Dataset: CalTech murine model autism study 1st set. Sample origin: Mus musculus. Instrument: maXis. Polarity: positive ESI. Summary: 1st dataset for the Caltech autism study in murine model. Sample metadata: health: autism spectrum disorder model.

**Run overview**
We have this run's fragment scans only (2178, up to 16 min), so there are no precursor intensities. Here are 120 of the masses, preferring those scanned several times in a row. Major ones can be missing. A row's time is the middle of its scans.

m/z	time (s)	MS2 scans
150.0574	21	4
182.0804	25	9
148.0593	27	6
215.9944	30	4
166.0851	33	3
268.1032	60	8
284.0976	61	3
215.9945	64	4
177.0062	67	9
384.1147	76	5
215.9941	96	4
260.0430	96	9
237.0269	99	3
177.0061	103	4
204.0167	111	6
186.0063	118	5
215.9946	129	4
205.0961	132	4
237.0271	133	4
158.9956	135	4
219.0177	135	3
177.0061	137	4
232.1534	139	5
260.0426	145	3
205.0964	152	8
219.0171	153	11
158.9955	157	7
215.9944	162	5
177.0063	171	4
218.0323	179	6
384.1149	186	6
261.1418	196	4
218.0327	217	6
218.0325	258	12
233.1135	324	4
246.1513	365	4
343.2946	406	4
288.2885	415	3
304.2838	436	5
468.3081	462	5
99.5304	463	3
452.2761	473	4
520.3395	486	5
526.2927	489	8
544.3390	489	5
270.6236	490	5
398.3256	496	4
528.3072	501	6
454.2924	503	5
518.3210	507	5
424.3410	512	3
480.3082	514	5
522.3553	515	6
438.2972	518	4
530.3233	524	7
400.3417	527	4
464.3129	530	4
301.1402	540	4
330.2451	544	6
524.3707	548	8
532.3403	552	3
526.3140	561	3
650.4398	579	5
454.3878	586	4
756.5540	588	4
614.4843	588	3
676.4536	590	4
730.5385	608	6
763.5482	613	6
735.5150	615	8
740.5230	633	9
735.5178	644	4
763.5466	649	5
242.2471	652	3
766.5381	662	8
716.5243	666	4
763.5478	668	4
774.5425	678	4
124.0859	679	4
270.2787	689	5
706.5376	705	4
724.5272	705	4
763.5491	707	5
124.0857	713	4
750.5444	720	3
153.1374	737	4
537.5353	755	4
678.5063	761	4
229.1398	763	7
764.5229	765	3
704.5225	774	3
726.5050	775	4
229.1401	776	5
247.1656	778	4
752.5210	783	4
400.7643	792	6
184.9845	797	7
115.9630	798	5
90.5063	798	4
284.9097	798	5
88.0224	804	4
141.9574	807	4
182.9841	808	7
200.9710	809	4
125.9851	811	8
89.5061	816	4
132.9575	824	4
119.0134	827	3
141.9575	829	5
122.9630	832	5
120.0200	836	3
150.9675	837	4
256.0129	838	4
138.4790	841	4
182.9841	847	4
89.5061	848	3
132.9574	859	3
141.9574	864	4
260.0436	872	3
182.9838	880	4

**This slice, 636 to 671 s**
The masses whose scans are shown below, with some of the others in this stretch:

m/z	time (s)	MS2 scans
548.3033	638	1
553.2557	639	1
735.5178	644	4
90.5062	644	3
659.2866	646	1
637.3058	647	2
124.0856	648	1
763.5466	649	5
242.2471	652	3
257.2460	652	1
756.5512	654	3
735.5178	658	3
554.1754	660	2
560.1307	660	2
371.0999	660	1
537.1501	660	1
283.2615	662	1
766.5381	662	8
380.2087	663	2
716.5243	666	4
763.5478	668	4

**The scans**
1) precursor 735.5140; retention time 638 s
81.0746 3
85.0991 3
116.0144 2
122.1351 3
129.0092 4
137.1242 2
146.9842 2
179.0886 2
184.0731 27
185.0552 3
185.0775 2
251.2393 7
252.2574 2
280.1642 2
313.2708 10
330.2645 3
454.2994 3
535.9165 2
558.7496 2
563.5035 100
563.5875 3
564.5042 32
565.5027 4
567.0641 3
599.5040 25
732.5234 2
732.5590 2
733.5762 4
C39H76O10P+; most likely C39H75O10P as [M+H]+. No structure assigned. Estimated probability 0.91.
Peak assignments: 313.2708 C19H37O3+; 563.5035 C36H67O4+

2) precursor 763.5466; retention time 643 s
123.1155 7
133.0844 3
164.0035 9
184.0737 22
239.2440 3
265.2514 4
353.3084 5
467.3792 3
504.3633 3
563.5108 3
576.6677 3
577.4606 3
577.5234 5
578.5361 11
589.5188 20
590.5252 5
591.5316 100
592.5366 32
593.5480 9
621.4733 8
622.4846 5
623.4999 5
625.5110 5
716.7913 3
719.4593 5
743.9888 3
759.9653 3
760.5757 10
C41H80O10P+; most likely C41H79O10P as [M+H]+. No structure assigned. Estimated probability 0.94.
Peak assignments: 123.1155 C9H15+; 589.5188 C38H69O4+; 591.5316 C38H71O4+; 593.5480 C38H73O4+; 623.4999 C34H72O7P+; 625.5110 C34H74O7P+

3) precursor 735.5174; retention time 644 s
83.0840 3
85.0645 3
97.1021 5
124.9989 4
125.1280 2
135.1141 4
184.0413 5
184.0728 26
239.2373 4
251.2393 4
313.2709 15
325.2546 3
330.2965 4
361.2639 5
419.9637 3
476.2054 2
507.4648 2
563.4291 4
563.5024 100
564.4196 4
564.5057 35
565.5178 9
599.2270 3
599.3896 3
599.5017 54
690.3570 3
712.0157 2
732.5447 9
C39H76O10P+; most likely C39H75O10P as [M+H]+. No structure assigned. Estimated probability 0.98.
Peak assignments: 124.9989 C2H6O4P+; 239.2373 C16H31O+; 313.2709 C19H37O3+; 563.5024 C36H67O4+; 565.5178 C36H69O4+

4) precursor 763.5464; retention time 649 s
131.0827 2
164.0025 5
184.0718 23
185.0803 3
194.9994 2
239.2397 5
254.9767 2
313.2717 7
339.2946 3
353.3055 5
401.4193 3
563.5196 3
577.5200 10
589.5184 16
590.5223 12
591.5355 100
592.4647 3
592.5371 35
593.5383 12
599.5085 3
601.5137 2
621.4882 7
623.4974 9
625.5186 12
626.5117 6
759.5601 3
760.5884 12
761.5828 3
C41H80O10P+; most likely C41H79O10P as [M+H]+. No structure assigned. Estimated probability 0.96.
Peak assignments: 313.2717 C19H37O3+; 353.3055 C22H41O3+; 577.5200 C37H69O4+; 589.5184 C38H69O4+; 590.5223 C38H70O4+•; 591.5355 C38H71O4+; 623.4974 C34H72O7P+

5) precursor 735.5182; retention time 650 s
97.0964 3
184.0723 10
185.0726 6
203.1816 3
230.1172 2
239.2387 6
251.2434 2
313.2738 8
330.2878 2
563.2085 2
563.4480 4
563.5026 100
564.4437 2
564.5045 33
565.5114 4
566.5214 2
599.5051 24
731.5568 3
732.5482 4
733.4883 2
C39H76O10P+; most likely C39H75O10P as [M+H]+. No structure assigned. Estimated probability 0.93.
Peak assignments: 313.2738 C19H37O3+; 563.5026 C36H67O4+

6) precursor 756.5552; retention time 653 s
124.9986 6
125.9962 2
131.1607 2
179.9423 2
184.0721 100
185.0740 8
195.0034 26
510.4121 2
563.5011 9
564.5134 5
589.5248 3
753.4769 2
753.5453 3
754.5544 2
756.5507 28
Fragments are those of a phosphatidylcholine. Mass fits PC 34:3, C42H78NO8P, as [M+H]+.
Peak assignments: 124.9986 C2H6O4P+; 184.0721 C5H15NO4P+; 195.0034 C5H8O6P+; 563.5011 C36H67O4+; 564.5134 C39H66NO+; 756.5507 C42H79NO8P+ (precursor)

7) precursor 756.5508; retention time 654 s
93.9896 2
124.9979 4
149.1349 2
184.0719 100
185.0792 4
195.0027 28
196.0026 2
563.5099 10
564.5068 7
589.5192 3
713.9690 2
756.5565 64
Lipid: PC 34:3 (C42H78NO8P, [M+H]+).
Peak assignments: 184.0719 C5H15NO4P+; 185.0792 C9H13O4+; 563.5099 C33H72O4P+; 756.5565 C42H79NO8P+ (precursor)

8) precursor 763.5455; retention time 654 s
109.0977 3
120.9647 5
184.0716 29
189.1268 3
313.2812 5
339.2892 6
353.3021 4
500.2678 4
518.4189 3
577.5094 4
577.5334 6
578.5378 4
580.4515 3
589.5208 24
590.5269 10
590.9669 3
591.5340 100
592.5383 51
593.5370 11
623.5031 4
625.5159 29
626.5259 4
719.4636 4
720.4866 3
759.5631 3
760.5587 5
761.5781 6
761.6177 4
C41H80O10P+; most likely C41H79O10P as [M+H]+. No structure assigned. Estimated probability 0.93.
Peak assignments: 339.2892 C21H39O3+; 591.5340 C38H71O4+; 625.5159 C34H74O7P+

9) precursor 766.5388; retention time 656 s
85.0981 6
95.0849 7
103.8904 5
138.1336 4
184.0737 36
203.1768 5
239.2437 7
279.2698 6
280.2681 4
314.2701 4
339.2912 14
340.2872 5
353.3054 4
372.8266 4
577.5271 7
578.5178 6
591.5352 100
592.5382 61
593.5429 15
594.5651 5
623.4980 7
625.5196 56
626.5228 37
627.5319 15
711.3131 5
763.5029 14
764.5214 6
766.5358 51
The ion is C43H77NO8P+. Estimated probability 0.98.
Peak assignments: 95.0849 C7H11+; 203.1768 C15H23+; 339.2912 C24H37N+•; 625.5196 C41H69O4+; 626.5228 C37H73NO4P+; 627.5319 C41H71O4+; 766.5358 C43H77NO8P+ (precursor)

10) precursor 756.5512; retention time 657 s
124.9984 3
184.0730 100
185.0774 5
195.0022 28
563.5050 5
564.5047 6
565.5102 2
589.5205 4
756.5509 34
Fragments are those of a phosphatidylcholine. Mass fits PC 34:3, C42H78NO8P, as [M+H]+.
Peak assignments: 184.0730 C5H15NO4P+; 564.5047 C32H71NO4P+; 756.5509 C42H79NO8P+ (precursor)

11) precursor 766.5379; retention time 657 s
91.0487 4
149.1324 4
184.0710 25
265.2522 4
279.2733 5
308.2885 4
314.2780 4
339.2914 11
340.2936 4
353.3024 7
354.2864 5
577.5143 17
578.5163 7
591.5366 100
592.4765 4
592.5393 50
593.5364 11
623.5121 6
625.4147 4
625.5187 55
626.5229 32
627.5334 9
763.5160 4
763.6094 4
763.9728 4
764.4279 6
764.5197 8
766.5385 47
The ion is C43H77NO8P+. Estimated probability 0.98.
Peak assignments: 149.1324 C11H17+; 184.0710 C5H15NO4P+; 265.2522 C18H33O+; 339.2914 C24H37N+•; 353.3024 C22H41O3+; 577.5143 C37H69O4+; 591.5366 C41H69NO+•; 623.5121 C38H72O4P+; 625.4147 C35H62O7P+; 625.5187 C41H69O4+; 626.5229 C37H73NO4P+; 627.5334 C41H71O4+; 766.5385 C43H77NO8P+ (precursor)

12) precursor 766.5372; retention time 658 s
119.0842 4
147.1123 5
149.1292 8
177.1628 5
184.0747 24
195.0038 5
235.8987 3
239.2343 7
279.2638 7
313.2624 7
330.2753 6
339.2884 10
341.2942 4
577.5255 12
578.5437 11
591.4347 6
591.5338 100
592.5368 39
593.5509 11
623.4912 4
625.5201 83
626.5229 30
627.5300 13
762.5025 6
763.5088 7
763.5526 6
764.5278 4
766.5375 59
The ion is C43H77NO8P+. Estimated probability 0.98.
Peak assignments: 119.0842 C9H11+; 177.1628 C13H21+; 184.0747 C12H10NO+; 195.0038 C5H8O6P+; 239.2343 C16H31O+; 339.2884 C21H39O3+; 591.4347 C32H64O7P+; 591.5338 C38H71O4+; 625.5201 C41H69O4+; 627.5300 C41H71O4+; 766.5375 C43H77NO8P+ (precursor)

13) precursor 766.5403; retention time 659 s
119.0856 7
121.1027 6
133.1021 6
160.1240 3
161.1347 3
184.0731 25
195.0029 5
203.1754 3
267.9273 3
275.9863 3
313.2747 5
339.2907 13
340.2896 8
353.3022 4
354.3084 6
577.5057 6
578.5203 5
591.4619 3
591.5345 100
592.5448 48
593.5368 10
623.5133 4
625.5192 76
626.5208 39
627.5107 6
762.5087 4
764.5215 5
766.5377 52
The ion is C43H77NO8P+. Estimated probability 0.98.
Peak assignments: 119.0856 C9H11+; 184.0731 C5H15NO4P+; 195.0029 C5H8O6P+; 339.2907 C24H37N+•; 353.3022 C22H41O3+; 592.5448 C41H70NO+; 623.5133 C38H72O4P+; 625.5192 C41H69O4+; 626.5208 C37H73NO4P+; 766.5377 C43H77NO8P+ (precursor)

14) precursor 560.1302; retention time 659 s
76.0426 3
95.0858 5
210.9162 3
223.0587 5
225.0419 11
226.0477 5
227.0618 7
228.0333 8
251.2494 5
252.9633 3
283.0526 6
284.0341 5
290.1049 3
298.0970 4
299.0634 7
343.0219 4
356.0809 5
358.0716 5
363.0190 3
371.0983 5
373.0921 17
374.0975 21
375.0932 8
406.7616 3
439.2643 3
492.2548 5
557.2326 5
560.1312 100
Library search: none. Formula: undetermined.

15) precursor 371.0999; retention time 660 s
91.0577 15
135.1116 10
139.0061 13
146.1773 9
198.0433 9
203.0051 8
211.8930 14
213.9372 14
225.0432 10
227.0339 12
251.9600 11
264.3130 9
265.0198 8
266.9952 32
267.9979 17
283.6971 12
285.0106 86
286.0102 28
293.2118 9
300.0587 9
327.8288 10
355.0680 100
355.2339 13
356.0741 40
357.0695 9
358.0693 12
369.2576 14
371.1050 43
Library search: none. Formula: undetermined. Precursor loses C6H10O4 to 225.0432.

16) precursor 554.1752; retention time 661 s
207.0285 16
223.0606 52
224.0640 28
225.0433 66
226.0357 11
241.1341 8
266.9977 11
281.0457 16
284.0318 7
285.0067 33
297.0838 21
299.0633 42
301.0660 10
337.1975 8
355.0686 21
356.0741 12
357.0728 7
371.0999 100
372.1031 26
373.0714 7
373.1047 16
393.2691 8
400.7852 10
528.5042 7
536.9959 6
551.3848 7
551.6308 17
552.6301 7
Reads as siloxane background ion. Estimated probability 0.95.

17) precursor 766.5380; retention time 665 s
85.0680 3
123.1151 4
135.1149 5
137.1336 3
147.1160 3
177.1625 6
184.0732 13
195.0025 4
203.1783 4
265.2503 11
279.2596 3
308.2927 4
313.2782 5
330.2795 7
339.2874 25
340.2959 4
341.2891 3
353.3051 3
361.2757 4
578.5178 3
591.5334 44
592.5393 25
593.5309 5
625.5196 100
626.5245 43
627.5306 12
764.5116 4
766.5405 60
The ion is C43H77NO8P+. Estimated probability 0.98.
Peak assignments: 135.1149 C10H15+; 177.1625 C13H21+; 184.0732 C5H15NO4P+; 203.1783 C15H23+; 265.2503 C18H33O+; 330.2795 C22H36NO+; 339.2874 C21H39O3+; 591.5334 C38H71O4+; 625.5196 C41H69O4+; 766.5405 C43H77NO8P+ (precursor)

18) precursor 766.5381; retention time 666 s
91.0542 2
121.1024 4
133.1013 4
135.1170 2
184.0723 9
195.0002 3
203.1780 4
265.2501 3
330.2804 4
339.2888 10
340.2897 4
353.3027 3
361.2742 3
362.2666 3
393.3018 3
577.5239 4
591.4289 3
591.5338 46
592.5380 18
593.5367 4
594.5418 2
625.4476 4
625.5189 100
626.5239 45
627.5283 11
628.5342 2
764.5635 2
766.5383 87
The ion is C43H77NO8P+. Estimated probability 0.98.
Peak assignments: 133.1013 C10H13+; 184.0723 C5H15NO4P+; 203.1780 C15H23+; 339.2888 C21H39O3+; 591.5338 C38H71O4+; 625.5189 C41H69O4+; 766.5383 C43H77NO8P+ (precursor)

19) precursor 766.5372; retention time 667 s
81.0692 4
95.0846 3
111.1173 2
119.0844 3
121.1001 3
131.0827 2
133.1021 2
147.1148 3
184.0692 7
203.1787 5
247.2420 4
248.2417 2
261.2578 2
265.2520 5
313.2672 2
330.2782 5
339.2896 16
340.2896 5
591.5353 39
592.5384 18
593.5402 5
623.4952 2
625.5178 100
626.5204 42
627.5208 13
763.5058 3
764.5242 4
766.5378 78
The ion is C43H77NO8P+. Estimated probability 0.98.
Peak assignments: 203.1787 C15H23+; 265.2520 C18H33O+; 330.2782 C22H36NO+; 625.5178 C41H69O4+; 766.5378 C43H77NO8P+ (precursor)

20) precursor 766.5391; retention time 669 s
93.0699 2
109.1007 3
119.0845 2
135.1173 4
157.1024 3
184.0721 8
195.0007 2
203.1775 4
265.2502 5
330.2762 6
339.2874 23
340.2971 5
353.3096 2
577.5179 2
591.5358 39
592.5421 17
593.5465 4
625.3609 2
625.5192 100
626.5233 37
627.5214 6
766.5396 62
The ion is C43H77NO8P+. Estimated probability 0.98.
Peak assignments: 184.0721 C5H15NO4P+; 265.2502 C18H33O+; 330.2762 C22H36NO+; 339.2874 C21H39O3+; 340.2971 C24H38N+; 625.5192 C41H69O4+; 766.5396 C43H77NO8P+ (precursor)

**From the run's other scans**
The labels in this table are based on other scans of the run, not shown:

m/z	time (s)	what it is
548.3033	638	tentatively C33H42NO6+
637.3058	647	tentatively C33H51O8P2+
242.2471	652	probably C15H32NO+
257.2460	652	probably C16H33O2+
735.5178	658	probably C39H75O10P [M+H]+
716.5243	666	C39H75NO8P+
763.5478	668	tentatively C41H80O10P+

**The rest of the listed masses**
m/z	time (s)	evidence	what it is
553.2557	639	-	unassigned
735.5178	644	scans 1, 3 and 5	probably C39H75O10P [M+H]+
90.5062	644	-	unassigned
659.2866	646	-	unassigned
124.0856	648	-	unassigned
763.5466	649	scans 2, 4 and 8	probably C41H79O10P [M+H]+
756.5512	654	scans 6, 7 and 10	PC 34:3, C42H78NO8P [M+H]+
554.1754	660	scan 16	probably a siloxane background ion
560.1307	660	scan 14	unassigned
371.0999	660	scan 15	unassigned
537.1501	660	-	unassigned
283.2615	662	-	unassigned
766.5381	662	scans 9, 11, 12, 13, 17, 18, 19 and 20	C43H77NO8P+
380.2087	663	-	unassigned